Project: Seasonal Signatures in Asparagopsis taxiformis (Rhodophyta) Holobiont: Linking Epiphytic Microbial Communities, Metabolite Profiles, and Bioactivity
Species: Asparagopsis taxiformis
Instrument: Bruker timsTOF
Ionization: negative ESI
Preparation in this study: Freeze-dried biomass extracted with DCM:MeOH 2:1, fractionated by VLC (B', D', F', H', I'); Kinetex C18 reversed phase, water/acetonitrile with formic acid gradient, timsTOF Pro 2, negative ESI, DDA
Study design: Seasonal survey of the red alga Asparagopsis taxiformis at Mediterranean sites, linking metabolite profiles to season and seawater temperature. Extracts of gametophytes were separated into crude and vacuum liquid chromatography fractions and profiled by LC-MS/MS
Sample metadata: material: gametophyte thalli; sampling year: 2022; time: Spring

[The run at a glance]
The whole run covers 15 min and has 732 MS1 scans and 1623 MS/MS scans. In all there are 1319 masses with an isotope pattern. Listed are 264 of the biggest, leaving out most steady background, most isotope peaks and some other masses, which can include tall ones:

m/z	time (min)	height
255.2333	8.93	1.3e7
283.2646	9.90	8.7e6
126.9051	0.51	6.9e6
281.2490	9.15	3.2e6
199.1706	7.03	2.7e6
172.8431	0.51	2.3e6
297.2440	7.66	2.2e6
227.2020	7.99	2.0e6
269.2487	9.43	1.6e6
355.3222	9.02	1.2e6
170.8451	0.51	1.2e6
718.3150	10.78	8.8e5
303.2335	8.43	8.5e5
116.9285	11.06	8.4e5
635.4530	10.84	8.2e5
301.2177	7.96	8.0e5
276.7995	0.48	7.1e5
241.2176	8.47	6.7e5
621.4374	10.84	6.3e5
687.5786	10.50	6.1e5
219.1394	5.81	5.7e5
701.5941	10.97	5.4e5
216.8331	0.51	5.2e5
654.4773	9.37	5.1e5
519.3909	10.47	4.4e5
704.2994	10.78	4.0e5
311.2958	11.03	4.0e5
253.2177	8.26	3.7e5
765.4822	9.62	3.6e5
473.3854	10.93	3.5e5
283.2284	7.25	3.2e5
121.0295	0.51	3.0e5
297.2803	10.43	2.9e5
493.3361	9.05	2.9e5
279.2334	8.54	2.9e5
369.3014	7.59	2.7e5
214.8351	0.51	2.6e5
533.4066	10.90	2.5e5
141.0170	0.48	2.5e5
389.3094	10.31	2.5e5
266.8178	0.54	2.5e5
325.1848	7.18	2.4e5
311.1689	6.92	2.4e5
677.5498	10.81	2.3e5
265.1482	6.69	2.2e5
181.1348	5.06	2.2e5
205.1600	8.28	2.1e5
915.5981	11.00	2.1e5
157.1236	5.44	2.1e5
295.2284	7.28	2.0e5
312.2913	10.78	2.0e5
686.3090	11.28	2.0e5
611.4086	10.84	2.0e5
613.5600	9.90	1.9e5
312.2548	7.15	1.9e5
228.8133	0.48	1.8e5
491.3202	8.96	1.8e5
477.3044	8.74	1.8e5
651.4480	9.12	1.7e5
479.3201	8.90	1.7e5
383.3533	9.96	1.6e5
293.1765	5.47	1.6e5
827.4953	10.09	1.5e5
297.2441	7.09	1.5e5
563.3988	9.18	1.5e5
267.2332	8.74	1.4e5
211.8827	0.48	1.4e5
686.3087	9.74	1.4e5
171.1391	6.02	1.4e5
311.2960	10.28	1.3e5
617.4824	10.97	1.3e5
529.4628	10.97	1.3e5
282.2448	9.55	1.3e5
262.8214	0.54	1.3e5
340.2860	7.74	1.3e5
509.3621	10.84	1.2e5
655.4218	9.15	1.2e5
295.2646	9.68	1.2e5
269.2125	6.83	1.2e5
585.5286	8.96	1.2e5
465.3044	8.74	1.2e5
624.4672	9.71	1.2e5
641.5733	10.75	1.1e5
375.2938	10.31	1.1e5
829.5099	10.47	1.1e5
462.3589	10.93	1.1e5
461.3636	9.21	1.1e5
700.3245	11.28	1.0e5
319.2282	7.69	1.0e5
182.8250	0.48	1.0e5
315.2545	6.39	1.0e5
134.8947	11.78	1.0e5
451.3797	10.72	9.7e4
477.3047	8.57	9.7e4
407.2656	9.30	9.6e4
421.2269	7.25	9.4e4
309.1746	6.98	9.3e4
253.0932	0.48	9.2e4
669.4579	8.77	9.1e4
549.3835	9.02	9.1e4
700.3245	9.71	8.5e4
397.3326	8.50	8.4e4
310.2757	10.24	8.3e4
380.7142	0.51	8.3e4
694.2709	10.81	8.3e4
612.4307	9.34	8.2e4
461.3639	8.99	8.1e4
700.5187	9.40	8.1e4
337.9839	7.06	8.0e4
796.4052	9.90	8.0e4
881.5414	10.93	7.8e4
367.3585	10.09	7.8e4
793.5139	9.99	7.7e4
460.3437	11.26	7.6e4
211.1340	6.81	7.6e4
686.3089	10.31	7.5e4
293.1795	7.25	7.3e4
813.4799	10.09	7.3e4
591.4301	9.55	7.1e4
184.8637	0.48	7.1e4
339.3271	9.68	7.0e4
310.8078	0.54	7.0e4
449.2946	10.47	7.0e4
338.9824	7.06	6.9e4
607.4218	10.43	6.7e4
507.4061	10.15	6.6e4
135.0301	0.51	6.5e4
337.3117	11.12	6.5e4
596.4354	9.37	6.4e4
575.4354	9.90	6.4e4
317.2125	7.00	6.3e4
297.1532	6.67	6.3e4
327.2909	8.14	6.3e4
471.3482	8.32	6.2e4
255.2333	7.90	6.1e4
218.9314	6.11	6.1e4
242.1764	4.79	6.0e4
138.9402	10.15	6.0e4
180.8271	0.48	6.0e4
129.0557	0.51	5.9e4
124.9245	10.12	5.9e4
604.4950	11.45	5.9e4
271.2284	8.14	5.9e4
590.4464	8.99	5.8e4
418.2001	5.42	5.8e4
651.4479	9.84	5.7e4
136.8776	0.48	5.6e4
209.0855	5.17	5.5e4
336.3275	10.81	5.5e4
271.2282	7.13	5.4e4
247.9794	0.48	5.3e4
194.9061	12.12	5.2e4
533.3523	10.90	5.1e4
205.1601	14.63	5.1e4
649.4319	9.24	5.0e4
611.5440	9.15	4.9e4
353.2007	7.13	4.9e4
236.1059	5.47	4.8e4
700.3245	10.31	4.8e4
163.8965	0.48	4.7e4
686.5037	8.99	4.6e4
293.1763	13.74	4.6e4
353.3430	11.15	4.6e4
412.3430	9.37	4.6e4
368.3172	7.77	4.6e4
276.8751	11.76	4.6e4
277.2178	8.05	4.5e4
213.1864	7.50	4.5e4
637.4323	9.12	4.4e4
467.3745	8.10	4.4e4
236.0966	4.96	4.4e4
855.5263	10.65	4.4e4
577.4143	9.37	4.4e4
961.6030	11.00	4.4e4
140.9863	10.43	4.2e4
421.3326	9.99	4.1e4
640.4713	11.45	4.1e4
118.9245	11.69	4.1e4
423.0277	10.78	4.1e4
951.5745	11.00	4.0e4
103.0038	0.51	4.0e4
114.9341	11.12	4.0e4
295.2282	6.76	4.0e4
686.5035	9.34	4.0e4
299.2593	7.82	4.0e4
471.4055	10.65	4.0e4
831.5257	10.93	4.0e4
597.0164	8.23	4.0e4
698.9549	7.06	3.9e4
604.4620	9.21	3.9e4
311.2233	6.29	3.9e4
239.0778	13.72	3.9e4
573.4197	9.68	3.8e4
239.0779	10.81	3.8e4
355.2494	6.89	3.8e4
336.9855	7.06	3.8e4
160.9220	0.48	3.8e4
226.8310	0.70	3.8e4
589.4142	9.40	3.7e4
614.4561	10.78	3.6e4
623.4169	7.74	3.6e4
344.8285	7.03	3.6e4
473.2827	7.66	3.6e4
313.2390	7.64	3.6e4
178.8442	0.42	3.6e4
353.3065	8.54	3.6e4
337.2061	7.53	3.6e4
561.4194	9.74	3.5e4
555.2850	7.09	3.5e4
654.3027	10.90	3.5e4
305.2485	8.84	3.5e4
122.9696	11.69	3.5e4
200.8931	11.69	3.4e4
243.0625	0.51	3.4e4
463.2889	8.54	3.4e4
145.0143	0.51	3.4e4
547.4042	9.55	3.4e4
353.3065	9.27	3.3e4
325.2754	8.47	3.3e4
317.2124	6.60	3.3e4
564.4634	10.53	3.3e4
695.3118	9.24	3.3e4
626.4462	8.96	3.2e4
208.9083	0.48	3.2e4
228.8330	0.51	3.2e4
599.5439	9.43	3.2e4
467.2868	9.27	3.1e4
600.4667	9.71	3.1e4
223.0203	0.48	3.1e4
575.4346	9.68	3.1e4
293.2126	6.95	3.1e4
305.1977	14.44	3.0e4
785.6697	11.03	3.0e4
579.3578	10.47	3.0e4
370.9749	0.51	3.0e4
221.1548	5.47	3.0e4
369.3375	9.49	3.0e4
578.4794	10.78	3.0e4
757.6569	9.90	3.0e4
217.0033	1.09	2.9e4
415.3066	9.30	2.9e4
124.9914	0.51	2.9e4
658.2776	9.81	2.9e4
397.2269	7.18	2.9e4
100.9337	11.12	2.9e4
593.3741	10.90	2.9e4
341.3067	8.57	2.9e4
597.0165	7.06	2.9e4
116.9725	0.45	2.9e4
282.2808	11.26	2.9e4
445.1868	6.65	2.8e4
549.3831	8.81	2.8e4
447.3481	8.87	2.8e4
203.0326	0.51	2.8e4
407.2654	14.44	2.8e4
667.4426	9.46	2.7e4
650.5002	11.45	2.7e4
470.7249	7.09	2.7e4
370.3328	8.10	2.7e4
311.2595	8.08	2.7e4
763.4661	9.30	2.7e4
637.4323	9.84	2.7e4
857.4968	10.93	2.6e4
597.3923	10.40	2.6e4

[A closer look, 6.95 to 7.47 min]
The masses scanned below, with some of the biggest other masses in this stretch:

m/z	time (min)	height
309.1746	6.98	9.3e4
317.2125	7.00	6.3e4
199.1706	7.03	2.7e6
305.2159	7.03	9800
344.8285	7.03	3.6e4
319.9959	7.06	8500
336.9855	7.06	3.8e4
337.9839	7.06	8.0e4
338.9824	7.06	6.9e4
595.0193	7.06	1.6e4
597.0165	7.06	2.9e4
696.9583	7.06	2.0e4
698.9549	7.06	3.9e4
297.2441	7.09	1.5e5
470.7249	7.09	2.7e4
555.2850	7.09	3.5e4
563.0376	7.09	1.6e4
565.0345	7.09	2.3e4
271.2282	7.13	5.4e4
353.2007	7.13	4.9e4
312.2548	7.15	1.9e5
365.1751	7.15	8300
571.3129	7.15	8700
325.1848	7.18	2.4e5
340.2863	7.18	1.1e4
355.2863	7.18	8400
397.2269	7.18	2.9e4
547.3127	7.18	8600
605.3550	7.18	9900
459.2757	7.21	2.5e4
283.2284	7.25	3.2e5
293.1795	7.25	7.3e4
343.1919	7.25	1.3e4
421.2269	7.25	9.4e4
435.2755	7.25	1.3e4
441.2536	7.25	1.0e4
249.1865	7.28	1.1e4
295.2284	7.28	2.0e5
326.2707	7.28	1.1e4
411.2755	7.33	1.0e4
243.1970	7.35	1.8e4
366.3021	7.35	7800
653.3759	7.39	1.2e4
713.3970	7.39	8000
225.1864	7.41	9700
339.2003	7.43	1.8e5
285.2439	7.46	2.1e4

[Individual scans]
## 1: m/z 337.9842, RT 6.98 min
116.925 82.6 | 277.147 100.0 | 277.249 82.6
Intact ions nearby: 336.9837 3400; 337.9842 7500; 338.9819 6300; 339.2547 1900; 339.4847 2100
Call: Likely multiply charged ion. This ion alone may not settle the call. (p = 0.90)

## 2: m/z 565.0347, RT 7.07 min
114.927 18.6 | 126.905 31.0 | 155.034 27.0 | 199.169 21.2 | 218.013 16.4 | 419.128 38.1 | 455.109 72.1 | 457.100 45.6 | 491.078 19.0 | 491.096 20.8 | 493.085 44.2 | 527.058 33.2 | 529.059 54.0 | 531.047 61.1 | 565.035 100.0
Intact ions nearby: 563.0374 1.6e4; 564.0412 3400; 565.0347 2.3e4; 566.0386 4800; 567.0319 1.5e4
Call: Losses from the precursor: H2S to 531.047, HCl to 529.059.

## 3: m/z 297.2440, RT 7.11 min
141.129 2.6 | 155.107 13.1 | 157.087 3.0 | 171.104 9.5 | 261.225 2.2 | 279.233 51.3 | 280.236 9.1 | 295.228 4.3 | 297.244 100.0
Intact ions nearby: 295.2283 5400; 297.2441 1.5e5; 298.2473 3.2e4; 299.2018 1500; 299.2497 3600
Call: Ion formula C18H33O3-; adduct and structure open. (p = 1.00) Likely class: Fatty Acyls.

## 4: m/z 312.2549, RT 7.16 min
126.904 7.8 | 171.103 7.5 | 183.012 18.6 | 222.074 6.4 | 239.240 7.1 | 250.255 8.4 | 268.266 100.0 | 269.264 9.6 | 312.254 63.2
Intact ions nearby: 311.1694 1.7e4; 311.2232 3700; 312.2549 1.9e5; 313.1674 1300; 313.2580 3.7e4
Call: Losses from the precursor: CO2 to 268.266. Tentatively N-palmitoylglycine, CCCCCCCCCCCCCCCC(=O)NCC(=O)O or a related isomer (C18H35NO3, [M-H]-). (p = 0.57)

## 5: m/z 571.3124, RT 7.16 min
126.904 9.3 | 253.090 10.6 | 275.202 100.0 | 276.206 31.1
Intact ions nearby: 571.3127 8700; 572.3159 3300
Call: Tentative composition C29H47O11-. (p = 0.72).
Candidates for C28H46O9 [M+HCOO]-, with the chance of each:
Butyrolactol A, CC(CC=CC=CCCC=CC=CCCC(C)(C)C)C(O)C(O)C(O)C(O)C(O)C1OC(=O)C(O)C1O 0.18
other 0.82

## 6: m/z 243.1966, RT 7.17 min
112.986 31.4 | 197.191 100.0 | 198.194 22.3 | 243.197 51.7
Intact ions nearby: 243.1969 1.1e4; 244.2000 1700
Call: Ion formula C14H27O3-; adduct and structure open. (p = 1.00) Likely class: Fatty Acyls.

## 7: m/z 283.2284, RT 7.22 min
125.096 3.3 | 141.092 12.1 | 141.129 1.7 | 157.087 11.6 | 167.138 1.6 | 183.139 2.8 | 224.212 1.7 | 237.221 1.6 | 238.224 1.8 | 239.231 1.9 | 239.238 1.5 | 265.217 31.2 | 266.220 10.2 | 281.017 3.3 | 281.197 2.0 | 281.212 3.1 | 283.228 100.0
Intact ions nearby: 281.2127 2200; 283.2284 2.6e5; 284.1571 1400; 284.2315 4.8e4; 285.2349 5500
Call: Ion formula C17H31O3-; adduct and structure open. (p = 1.00) Likely class: Fatty Acyls.

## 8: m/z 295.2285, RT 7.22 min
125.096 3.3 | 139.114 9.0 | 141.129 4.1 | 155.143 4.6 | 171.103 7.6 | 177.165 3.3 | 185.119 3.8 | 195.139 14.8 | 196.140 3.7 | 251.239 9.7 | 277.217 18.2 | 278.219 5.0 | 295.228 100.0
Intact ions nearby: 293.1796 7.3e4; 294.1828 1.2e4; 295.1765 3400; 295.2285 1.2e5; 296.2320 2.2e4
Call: Ion formula C18H31O3-; adduct and structure open. (p = 1.00) Likely class: Fatty Acyls.

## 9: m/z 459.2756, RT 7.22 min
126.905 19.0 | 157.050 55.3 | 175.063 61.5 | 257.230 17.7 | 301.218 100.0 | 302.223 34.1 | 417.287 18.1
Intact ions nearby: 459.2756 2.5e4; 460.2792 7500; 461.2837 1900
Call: Tentative composition C27H39O6-. A better scan would help confirm this. (p = 0.85)

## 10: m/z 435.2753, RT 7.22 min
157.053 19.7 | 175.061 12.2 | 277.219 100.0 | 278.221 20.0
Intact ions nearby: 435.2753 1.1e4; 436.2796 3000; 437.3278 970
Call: Tentative composition C25H39O6-. A better scan would help confirm this.

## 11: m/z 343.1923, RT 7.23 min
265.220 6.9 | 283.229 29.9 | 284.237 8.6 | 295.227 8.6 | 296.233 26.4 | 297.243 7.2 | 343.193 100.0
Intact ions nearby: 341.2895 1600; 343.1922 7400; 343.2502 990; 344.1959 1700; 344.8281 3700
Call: Tentative composition C21H27O4-. A better scan would help confirm this.

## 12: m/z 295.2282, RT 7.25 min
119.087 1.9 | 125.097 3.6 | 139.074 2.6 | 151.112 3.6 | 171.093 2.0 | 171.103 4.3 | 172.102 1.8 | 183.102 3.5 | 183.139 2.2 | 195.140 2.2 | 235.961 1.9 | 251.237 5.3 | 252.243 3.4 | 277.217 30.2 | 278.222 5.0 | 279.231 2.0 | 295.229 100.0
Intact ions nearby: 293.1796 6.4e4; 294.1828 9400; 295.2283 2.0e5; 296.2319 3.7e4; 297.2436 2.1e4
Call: Ion formula C18H31O3-; adduct and structure open. (p = 1.00) Likely class: Fatty Acyls.

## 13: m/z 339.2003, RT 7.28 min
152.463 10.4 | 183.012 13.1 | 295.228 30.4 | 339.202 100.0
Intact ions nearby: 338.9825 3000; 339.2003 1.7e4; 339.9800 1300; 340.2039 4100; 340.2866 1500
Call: Tentative composition C19H31O3S-. A better scan would help confirm this. (p = 0.70)

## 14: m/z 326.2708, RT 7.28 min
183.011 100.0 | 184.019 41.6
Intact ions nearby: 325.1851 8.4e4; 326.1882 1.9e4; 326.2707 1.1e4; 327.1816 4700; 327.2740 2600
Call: Tentative composition C19H36NO3-. A better scan would help confirm this. The spectrum may be mixed.

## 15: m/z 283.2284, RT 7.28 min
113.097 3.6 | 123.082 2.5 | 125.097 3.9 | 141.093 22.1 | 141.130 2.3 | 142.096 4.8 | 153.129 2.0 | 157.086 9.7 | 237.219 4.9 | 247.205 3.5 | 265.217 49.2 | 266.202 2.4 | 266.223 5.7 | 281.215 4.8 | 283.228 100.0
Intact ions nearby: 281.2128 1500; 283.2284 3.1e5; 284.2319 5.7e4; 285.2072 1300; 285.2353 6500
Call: Ion formula C17H31O3-; adduct and structure open. (p = 1.00) Likely class: Fatty Acyls.

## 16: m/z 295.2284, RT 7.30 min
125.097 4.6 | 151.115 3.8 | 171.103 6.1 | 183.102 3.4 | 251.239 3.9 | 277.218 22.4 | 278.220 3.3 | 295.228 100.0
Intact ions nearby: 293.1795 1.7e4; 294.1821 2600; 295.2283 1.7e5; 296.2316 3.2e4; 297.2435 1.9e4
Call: Ion formula C18H31O3-; adduct and structure open. (p = 1.00) Likely class: Fatty Acyls.

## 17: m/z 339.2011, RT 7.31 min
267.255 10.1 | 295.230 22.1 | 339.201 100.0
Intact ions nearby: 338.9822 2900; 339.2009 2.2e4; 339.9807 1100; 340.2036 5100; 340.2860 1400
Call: Tentative composition C19H31O3S-. A better scan would help confirm this.

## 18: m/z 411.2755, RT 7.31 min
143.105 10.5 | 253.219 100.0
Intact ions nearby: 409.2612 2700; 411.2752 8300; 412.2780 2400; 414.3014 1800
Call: Tentative composition C23H39O6-. A better scan would help confirm this.

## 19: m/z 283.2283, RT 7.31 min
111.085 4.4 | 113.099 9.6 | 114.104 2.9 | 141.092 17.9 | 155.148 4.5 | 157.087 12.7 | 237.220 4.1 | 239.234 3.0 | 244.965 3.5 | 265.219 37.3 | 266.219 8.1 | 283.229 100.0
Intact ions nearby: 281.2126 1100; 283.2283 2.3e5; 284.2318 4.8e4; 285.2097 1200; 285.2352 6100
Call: Ion formula C17H31O3-; adduct and structure open. A better scan would help confirm this.

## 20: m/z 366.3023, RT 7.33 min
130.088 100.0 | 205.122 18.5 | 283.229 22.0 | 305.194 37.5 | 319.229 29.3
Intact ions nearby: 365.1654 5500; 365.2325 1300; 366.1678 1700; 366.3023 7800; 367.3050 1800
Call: Tentative composition C22H40NO3-.

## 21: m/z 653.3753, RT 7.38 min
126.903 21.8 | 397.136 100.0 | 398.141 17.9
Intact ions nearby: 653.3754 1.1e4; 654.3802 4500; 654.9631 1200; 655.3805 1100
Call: Tentative composition C31H57O14-.

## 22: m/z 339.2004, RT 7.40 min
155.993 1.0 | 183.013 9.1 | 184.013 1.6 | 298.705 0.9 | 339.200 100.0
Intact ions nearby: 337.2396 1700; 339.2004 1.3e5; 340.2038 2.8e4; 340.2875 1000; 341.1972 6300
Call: Tentative composition C19H31O3S-. (p = 0.64).
Candidates for C19H32O3S [M-H]-, with the chance of each:
4-tridecan-3-ylbenzenesulfonic acid, CCCCCCCCCCC(CC)c1ccc(S(=O)(=O)O)cc1 0.09
4-(5-methyldodecan-3-yl)benzenesulfonic acid, CCCCCCCC(C)CC(CC)c1ccc(S(=O)(=O)O)cc1 0.04
4-tridecylbenzenesulfonic acid, CCCCCCCCCCCCCc1ccc(S(=O)(=O)O)cc1 0.03
other 0.84

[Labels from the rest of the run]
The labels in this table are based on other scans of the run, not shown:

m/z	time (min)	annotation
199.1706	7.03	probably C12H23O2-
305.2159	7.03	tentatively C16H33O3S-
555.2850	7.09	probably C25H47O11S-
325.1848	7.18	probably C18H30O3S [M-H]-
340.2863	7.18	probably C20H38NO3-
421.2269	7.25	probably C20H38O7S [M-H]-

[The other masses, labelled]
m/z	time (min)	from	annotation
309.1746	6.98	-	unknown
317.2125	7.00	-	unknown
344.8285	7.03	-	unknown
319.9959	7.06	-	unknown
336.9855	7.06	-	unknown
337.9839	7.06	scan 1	probably a multiply charged ion
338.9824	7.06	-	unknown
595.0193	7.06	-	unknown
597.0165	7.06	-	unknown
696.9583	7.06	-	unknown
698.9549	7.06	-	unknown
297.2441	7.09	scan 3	C18H33O3-
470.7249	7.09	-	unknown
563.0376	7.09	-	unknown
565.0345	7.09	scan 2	unknown
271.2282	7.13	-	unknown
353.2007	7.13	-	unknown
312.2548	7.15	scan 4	tentatively N-palmitoylglycine or an isomer, C18H35NO3 [M-H]-
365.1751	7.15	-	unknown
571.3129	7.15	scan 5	tentatively C29H47O11-
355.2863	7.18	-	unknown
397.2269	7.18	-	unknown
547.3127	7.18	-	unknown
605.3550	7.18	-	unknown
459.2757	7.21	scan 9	tentatively C27H39O6-
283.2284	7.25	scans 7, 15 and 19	C17H31O3-
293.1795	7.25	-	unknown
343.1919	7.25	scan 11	tentatively C21H27O4-
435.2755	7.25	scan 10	tentatively C25H39O6-
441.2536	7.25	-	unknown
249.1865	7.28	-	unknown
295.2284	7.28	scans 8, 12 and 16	C18H31O3-
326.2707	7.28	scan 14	tentatively C19H36NO3- (the spectrum may be mixed)
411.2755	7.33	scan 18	tentatively C23H39O6-
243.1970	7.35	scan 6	C14H27O3-
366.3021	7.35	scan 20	tentatively C22H40NO3-
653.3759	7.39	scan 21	tentatively C31H57O14-
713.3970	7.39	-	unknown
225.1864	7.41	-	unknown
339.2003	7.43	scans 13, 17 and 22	tentatively C19H31O3S-
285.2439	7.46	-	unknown